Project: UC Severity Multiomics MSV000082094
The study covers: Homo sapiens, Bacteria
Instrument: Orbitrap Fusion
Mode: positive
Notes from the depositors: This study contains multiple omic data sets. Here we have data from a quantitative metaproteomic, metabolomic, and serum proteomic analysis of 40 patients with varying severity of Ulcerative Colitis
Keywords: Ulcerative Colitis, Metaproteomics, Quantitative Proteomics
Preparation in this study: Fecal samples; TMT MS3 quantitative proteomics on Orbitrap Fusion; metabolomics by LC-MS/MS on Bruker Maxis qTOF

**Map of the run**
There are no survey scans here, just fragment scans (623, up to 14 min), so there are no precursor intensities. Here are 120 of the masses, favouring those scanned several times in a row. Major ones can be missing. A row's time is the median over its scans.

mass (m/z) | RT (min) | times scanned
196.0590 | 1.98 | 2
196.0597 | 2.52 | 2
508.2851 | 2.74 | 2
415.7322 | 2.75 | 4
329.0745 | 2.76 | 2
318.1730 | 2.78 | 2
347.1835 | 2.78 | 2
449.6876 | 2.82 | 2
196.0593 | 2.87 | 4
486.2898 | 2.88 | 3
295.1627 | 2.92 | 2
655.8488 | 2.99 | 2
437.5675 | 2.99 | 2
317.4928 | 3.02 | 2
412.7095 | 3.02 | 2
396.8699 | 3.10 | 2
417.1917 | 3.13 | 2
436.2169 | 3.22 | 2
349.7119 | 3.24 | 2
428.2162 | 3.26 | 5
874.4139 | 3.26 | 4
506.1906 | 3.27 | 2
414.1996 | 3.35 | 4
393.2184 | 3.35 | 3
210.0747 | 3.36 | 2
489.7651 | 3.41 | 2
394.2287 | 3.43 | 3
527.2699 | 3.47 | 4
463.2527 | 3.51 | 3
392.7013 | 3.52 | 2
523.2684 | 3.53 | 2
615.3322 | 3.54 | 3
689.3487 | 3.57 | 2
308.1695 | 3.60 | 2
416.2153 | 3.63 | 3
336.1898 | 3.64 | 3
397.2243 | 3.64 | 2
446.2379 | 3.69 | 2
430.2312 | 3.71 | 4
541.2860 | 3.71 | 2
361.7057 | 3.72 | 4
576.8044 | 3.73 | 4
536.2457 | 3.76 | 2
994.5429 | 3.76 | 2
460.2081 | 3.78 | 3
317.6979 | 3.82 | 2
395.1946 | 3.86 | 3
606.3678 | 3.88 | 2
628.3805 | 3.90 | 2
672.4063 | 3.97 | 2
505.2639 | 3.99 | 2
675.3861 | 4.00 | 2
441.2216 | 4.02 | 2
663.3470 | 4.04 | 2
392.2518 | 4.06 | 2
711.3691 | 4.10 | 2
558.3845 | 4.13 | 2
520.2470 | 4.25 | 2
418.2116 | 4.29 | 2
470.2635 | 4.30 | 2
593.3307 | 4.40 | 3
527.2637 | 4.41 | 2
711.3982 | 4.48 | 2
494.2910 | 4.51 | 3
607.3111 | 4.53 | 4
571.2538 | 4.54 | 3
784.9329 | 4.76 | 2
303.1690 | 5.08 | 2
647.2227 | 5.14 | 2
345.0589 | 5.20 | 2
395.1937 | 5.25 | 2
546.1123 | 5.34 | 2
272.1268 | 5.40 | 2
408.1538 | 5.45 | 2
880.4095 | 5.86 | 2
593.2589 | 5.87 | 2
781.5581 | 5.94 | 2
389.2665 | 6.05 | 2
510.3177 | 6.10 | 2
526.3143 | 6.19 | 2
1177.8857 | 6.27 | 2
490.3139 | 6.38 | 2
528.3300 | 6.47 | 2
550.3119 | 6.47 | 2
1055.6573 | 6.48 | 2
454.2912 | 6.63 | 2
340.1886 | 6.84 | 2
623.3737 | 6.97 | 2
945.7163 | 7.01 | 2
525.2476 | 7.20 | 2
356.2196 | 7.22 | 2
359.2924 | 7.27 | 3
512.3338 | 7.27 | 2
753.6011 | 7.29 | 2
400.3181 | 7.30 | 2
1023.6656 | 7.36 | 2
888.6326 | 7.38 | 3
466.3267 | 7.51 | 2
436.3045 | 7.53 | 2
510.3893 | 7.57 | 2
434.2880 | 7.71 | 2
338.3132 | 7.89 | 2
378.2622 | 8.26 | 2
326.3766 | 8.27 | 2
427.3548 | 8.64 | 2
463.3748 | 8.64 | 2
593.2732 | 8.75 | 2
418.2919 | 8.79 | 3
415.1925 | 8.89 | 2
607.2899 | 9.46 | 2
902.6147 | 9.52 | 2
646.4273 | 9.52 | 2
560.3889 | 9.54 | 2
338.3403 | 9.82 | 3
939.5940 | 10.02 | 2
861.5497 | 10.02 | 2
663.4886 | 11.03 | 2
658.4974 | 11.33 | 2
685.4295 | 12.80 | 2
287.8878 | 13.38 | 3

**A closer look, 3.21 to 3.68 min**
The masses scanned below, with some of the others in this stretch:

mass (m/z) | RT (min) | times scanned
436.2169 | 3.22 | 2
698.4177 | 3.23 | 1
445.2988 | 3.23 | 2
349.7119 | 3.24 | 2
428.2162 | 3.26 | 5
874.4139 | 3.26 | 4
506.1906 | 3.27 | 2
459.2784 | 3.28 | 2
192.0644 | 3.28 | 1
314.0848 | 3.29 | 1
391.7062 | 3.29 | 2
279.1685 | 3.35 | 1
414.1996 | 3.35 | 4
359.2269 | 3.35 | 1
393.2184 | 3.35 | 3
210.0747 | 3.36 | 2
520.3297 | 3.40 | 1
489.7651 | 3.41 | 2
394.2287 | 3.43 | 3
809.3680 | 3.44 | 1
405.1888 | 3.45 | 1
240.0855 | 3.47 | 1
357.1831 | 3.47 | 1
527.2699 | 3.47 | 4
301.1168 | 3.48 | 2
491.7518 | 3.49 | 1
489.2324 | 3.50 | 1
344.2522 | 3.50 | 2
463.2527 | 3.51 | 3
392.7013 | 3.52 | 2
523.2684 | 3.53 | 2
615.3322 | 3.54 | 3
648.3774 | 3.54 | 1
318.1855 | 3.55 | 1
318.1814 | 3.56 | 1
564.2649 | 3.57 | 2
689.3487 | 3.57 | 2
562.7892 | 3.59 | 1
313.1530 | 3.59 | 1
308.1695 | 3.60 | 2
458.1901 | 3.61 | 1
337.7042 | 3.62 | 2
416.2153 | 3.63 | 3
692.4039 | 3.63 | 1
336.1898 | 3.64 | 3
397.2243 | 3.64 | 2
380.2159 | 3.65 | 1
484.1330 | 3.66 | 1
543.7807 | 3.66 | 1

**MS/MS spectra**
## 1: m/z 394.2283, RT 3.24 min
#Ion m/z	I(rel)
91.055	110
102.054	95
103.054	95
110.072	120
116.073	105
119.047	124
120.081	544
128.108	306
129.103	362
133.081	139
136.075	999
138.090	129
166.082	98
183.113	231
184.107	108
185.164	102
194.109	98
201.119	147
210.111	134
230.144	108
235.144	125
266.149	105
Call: Fragments with one fitting formula: 120.081 C8H10N+, 103.054 C8H7+, 91.055 C7H7+.

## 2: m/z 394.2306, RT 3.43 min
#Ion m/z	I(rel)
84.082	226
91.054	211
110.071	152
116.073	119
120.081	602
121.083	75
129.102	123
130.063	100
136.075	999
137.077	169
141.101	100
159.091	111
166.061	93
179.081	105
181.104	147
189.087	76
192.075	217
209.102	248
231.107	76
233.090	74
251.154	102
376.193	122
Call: Ion formula probably C20H32N3O5+. (p = 0.79).
Annotated peaks:
- m/z 251.154 C17H19N2+
- m/z 233.090 C12H13N2O3+
- m/z 192.075 C9H10N3O2+
- m/z 189.087 C7H13N2O4+
- m/z 179.081 C9H11N2O2+
- m/z 166.061 C7H8N3O2+
- m/z 159.091 C10H11N2+
- m/z 141.101 C7H13N2O+
- m/z 136.075 C8H10NO+
- m/z 129.102 C6H13N2O+
- m/z 110.071 C5H8N3+
- m/z 91.054 C7H7+
Chance of each structure for C20H31N3O5 [M+H]+:
- Tyr-Val-Leu, CC(C)CC(NC(=O)C(NC(=O)C(N)Cc1ccc(O)cc1)C(C)C)C(=O)O (0.05)
- Tyr-Leu-Val, CC(C)CC(NC(=O)C(N)Cc1ccc(O)cc1)C(=O)NC(C(=O)O)C(C)C (0.04)
- Tyr-Val-Ile, CCC(C)C(NC(=O)C(NC(=O)C(N)Cc1ccc(O)cc1)C(C)C)C(=O)O (0.04)
- something else (0.87)

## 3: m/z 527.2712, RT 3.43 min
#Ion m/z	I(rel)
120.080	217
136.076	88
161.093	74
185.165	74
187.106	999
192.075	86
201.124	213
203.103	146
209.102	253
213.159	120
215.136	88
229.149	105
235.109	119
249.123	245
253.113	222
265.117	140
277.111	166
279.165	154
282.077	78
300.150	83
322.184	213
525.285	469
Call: Fragments with one fitting formula: 136.076 C8H10NO+, 120.080 C8H10N+.

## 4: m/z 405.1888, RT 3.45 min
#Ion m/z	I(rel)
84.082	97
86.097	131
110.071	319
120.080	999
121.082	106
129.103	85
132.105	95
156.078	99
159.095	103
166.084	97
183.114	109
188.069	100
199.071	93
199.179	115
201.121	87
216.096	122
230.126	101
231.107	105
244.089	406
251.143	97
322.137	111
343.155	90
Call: Fragments with one fitting formula: 120.080 C8H10N+, 110.071 C5H8N3+.

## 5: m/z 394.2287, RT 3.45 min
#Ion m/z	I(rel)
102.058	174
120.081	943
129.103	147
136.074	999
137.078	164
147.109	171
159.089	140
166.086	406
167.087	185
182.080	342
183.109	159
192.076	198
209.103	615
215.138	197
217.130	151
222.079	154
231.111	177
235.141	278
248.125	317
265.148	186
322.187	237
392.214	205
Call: Fragments with one fitting formula: 166.086 C9H12NO2+, 120.081 C8H10N+.

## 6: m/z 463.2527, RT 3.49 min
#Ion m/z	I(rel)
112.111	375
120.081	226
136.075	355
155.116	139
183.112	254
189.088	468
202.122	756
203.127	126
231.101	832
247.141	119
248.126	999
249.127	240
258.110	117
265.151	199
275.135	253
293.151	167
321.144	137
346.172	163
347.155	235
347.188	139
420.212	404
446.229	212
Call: Ion C23H35N4O6+, likely [M+H]+ of C23H34N4O6; structure open. (p = 0.78).
Annotated peaks:
- m/z 420.212 C21H30N3O6+ (C2H5N lost)
- m/z 321.144 C16H21N2O5+
- m/z 293.151 C20H21O2+
- m/z 275.135 C10H19N4O5+
- m/z 231.101 C14H15O3+
- m/z 202.122 C13H16NO+
- m/z 189.088 C10H11N3O+•
- m/z 183.112 C9H15N2O2+
- m/z 136.075 C8H10NO+
- m/z 120.081 C8H10N+
- m/z 112.111 C7H14N+

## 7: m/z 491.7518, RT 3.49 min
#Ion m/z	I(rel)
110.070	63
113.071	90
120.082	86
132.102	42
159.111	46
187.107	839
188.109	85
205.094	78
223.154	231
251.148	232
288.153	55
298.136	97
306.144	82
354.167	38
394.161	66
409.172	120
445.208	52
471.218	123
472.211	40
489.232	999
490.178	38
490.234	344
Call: Fragments with one fitting formula: 113.071 C5H9N2O+, 110.070 C5H8N3+.

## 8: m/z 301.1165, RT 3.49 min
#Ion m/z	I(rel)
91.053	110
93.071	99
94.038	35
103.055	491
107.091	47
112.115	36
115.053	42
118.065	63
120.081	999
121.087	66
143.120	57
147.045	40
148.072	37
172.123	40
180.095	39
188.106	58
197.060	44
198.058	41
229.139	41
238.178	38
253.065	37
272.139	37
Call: Ion C16H17N2O4+, likely [M+H]+ of C16H16N2O4; structure open. (p = 0.90).
Annotated peaks:
- m/z 188.106 C12H14NO+
- m/z 120.081 C8H10N+
- m/z 118.065 C8H8N+
- m/z 115.053 C9H7+

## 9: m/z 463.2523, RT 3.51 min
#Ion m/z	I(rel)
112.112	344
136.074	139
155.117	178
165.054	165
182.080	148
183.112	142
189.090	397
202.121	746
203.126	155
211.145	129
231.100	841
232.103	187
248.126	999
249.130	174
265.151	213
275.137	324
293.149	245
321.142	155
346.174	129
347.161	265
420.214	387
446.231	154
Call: Ion C23H35N4O6+, likely [M+H]+ of C23H34N4O6; structure open. (p = 0.80).
Annotated peaks:
- m/z 347.161 C18H23N2O5+
- m/z 346.174 C18H24N3O4+
- m/z 293.149 C15H21N2O4+
- m/z 275.137 C15H19N2O3+
- m/z 231.100 C14H15O3+
- m/z 202.121 C13H16NO+
- m/z 189.090 C12H13O2+
- m/z 183.112 C9H15N2O2+
- m/z 182.080 C9H12NO3+
- m/z 165.054 C9H9O3+
- m/z 155.117 C8H15N2O+
- m/z 136.074 C8H10NO+
- m/z 112.112 C7H14N+

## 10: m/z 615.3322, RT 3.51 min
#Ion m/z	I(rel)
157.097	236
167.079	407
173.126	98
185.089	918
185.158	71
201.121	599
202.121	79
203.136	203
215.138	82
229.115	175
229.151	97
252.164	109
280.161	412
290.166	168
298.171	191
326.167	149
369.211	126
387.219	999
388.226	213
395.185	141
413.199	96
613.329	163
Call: Ion C27H47N6O10+, likely [M+H]+ of C27H46N6O10; structure open. (p = 0.96). Likely class: Polypeptides.
Annotated peaks:
- m/z 413.199 C13H29N6O9+
- m/z 387.219 C12H31N6O8+
- m/z 326.167 C10H24N5O7+
- m/z 298.171 C9H24N5O6+
- m/z 290.166 C21H22O+•
- m/z 280.161 C9H22N5O5+
- m/z 215.138 C10H19N2O3+
- m/z 202.121 C13H16NO+
- m/z 167.079 C6H9N5O+•
- m/z 157.097 C7H13N2O2+

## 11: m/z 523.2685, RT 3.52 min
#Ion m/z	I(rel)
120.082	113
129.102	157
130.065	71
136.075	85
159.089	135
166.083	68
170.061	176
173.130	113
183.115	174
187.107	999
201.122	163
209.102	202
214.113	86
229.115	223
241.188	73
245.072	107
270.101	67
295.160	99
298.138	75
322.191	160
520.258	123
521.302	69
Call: Fragments with one fitting formula: 136.075 C8H10NO+, 130.065 C9H8N+, 129.102 C6H13N2O+.

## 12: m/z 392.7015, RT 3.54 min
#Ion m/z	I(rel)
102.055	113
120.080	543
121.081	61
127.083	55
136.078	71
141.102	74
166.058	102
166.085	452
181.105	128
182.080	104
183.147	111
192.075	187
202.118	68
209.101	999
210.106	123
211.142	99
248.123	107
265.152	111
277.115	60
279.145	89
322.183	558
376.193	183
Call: Fragments with one fitting formula: 141.102 C7H13N2O+, 120.080 C8H10N+, 102.055 C4H8NO2+.

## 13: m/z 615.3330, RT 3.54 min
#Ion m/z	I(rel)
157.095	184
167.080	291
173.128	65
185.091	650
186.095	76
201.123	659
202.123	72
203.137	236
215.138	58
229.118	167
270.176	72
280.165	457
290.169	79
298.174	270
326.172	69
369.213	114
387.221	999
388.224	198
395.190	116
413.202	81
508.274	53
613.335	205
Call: Ion C27H47N6O10+, likely [M+H]+ of C27H46N6O10; structure open. (p = 0.98). Likely class: Polypeptides.
Annotated peaks:
- m/z 508.274 C24H38N5O7+
- m/z 413.202 C18H29N4O7+
- m/z 298.174 C14H24N3O4+
- m/z 290.169 C12H24N3O5+
- m/z 280.165 C14H22N3O3+
- m/z 270.176 C8H24N5O5+
- m/z 215.138 C10H19N2O3+
- m/z 203.137 C9H19N2O3+
- m/z 202.123 C13H16NO+
- m/z 201.123 C9H17N2O3+
- m/z 185.091 C8H13N2O3+
- m/z 173.128 C8H17N2O2+
- m/z 167.080 C6H9N5O+•

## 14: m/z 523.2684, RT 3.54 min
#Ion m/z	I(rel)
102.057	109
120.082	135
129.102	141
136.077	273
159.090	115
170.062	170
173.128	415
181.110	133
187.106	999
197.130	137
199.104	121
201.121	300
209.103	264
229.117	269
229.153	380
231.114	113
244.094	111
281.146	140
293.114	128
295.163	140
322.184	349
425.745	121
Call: Fragments with one fitting formula: 173.128 C8H17N2O2+, 129.102 C6H13N2O+.

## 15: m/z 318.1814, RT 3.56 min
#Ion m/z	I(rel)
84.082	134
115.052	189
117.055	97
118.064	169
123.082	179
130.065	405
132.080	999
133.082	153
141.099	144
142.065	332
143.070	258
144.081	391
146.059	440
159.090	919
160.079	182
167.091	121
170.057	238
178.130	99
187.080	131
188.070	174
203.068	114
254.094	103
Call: Fragments with one fitting formula: 159.090 C10H11N2+, 144.081 C10H10N+, 143.070 C7H11O3+, 142.065 C10H8N+, 132.080 C9H10N+.

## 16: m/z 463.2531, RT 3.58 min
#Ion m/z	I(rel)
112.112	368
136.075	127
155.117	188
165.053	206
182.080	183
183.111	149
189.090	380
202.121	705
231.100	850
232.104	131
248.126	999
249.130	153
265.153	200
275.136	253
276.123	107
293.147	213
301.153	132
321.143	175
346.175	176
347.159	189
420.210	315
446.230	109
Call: Ion C23H35N4O6+, likely [M+H]+ of C23H34N4O6; structure open. (p = 0.79).
Annotated peaks:
- m/z 420.210 C21H30N3O6+ (C2H5N lost)
- m/z 347.159 C18H23N2O5+
- m/z 346.175 C18H24N3O4+
- m/z 321.143 C16H21N2O5+
- m/z 301.153 C17H21N2O3+
- m/z 276.123 C15H18NO4+
- m/z 248.126 C12H16N4O2+•
- m/z 202.121 C13H16NO+
- m/z 189.090 C12H13O2+
- m/z 165.053 C7H7N3O2+•
- m/z 155.117 C8H15N2O+
- m/z 136.075 C8H10NO+
- m/z 112.112 C7H14N+

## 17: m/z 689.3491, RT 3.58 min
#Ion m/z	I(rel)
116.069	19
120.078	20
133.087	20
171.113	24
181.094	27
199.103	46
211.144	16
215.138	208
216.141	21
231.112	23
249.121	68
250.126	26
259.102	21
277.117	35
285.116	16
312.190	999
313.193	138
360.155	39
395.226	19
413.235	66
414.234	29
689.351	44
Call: Ion C33H49N6O10+, likely [M+H]+ of C33H48N6O10; structure open. (p = 0.96). Likely class: Polypeptides.
Annotated peaks:
- m/z 689.351 C33H49N6O10+ (precursor)
- m/z 413.235 C14H33N6O8+
- m/z 312.190 C15H26N3O4+
- m/z 215.138 C10H19N2O3+
- m/z 199.103 C4H15N4O5+
Chance of each structure for C33H48N6O10 [M+H]+:
- CC(C)C(NC(=O)C1CCCN1C(=O)C1CCCN1C(=O)C(NC(=O)C(Cc1ccccc1)NC(=O)C(N)CCC(=O)O)C(C)O)C(=O)O (in silico) (0.21)
- something else (0.79)

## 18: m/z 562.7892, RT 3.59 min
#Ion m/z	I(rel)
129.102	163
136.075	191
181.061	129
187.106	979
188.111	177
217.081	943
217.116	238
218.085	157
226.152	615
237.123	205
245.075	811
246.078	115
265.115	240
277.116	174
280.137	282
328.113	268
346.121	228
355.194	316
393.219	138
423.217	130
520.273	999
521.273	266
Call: Fragments with one fitting formula: 129.102 C6H13N2O+.

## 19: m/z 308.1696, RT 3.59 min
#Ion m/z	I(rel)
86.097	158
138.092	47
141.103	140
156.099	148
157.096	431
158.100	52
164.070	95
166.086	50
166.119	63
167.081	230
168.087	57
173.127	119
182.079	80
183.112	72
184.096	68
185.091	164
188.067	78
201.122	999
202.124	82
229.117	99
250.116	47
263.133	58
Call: Ion formula probably C13H26NO7+. The call may need more than this one scan.

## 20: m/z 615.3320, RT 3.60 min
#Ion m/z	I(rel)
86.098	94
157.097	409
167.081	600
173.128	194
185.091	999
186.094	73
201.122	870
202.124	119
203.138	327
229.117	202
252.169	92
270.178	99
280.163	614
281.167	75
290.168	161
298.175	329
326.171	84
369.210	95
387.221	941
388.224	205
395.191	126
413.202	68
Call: Ion C27H47N6O10+, likely [M+H]+ of C27H46N6O10; structure open. (p = 0.98).
Annotated peaks:
- m/z 413.202 C18H29N4O7+
- m/z 369.210 C16H33O9+
- m/z 326.171 C15H24N3O5+
- m/z 298.175 C14H24N3O4+
- m/z 252.169 C13H22N3O2+
- m/z 229.117 C10H17N2O4+
- m/z 203.138 C9H19N2O3+
- m/z 201.122 C9H17N2O3+
- m/z 185.091 C8H13N2O3+
- m/z 173.128 C8H17N2O2+
- m/z 167.081 C8H11N2O2+
- m/z 157.097 C7H13N2O2+

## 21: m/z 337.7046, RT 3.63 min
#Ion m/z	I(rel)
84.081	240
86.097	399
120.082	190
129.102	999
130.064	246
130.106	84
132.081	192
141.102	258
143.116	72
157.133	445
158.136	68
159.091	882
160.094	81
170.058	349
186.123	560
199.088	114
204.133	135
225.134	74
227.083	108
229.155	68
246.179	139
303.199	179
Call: Fragments with one fitting formula: 132.081 C9H10N+, 129.102 C6H13N2O+, 84.081 C5H10N+.

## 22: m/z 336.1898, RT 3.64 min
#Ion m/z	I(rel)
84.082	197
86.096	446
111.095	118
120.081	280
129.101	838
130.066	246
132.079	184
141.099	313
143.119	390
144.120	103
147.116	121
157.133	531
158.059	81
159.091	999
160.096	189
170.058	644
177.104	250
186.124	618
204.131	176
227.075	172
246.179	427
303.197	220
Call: Ion C17H26N3O4+, likely [M+H]+ of C17H25N3O4; structure open. This scan alone may not settle the call. (p = 0.79).
Annotated peaks:
- m/z 186.124 C8H16N3O2+
- m/z 159.091 C10H11N2+
- m/z 158.059 C10H8NO+
- m/z 157.133 C8H17N2O+
- m/z 147.116 C11H15+
- m/z 129.101 C6H13N2O+
- m/z 120.081 C8H10N+
- m/z 86.096 C5H12N+
Chance of each structure for C17H25N3O4 [M+H]+:
- Phe-Gly-Ile, CCC(C)C(NC(=O)CNC(=O)C(N)Cc1ccccc1)C(=O)O (0.15)
- Phe-Gly-Leu, CC(C)CC(NC(=O)CNC(=O)C(N)Cc1ccccc1)C(=O)O (0.08)
- Phe-Ile-Gly, CCC(C)C(NC(=O)C(N)Cc1ccccc1)C(=O)NCC(=O)O (0.05)
- Phe-Ala-Val, CC(NC(=O)C(N)Cc1ccccc1)C(=O)NC(C(=O)O)C(C)C (0.05)
- Phe-Leu-Gly, CC(C)CC(NC(=O)C(N)Cc1ccccc1)C(=O)NCC(=O)O (0.04)
- something else (0.63)

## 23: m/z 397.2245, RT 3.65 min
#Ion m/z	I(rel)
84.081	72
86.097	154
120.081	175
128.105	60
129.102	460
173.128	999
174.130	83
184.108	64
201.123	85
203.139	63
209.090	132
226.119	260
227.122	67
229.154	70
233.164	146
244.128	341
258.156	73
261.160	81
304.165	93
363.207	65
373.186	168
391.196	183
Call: Fragments with one fitting formula: 173.128 C8H17N2O2+, 129.102 C6H13N2O+.

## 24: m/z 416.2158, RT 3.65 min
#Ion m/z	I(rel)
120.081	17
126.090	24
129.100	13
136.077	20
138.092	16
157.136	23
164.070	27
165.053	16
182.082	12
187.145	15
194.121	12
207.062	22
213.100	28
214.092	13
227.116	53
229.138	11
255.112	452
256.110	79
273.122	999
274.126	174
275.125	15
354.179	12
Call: Ion formula probably C22H30N3O5+. (p = 0.62).
Annotated peaks:
- m/z 273.122 C15H17N2O3+
- m/z 256.110 C19H14N+
- m/z 255.112 C15H15N2O2+

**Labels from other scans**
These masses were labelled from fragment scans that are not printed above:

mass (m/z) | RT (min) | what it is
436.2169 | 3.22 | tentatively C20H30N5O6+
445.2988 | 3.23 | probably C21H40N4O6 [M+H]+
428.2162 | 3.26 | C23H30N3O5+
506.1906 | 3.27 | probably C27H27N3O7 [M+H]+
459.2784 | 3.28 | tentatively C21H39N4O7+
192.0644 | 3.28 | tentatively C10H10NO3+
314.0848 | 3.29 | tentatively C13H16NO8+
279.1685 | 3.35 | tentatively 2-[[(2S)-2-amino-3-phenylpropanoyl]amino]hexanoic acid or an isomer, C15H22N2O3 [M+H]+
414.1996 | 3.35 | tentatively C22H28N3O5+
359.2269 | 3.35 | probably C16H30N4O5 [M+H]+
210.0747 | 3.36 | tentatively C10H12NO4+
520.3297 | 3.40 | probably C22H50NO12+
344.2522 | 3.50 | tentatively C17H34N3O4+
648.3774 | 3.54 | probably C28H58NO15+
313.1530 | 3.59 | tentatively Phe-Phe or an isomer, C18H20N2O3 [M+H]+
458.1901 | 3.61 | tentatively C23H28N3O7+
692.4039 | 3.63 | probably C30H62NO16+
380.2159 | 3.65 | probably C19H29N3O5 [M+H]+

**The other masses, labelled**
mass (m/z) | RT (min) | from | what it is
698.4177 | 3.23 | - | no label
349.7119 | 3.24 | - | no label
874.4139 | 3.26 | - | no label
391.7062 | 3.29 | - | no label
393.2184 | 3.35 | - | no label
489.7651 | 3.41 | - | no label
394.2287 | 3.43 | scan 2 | tentatively C20H32N3O5+
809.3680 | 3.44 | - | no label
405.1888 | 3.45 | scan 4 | no label
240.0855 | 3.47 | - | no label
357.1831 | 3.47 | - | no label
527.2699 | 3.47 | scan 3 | no label
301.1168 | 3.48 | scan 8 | probably C16H16N2O4 [M+H]+
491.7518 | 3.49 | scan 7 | no label
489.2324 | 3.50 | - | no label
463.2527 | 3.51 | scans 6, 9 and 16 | probably C23H34N4O6 [M+H]+
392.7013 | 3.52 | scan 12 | no label
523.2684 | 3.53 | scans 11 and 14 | no label
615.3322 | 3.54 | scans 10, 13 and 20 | probably C27H46N6O10 [M+H]+
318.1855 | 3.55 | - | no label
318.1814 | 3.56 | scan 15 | no label
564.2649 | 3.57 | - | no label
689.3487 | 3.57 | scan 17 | probably C33H48N6O10 [M+H]+
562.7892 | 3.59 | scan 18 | no label
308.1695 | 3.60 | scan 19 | tentatively C13H26NO7+
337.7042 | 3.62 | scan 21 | no label
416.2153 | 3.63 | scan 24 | tentatively C22H30N3O5+
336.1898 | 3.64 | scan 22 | probably C17H25N3O4 [M+H]+
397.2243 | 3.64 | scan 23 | no label
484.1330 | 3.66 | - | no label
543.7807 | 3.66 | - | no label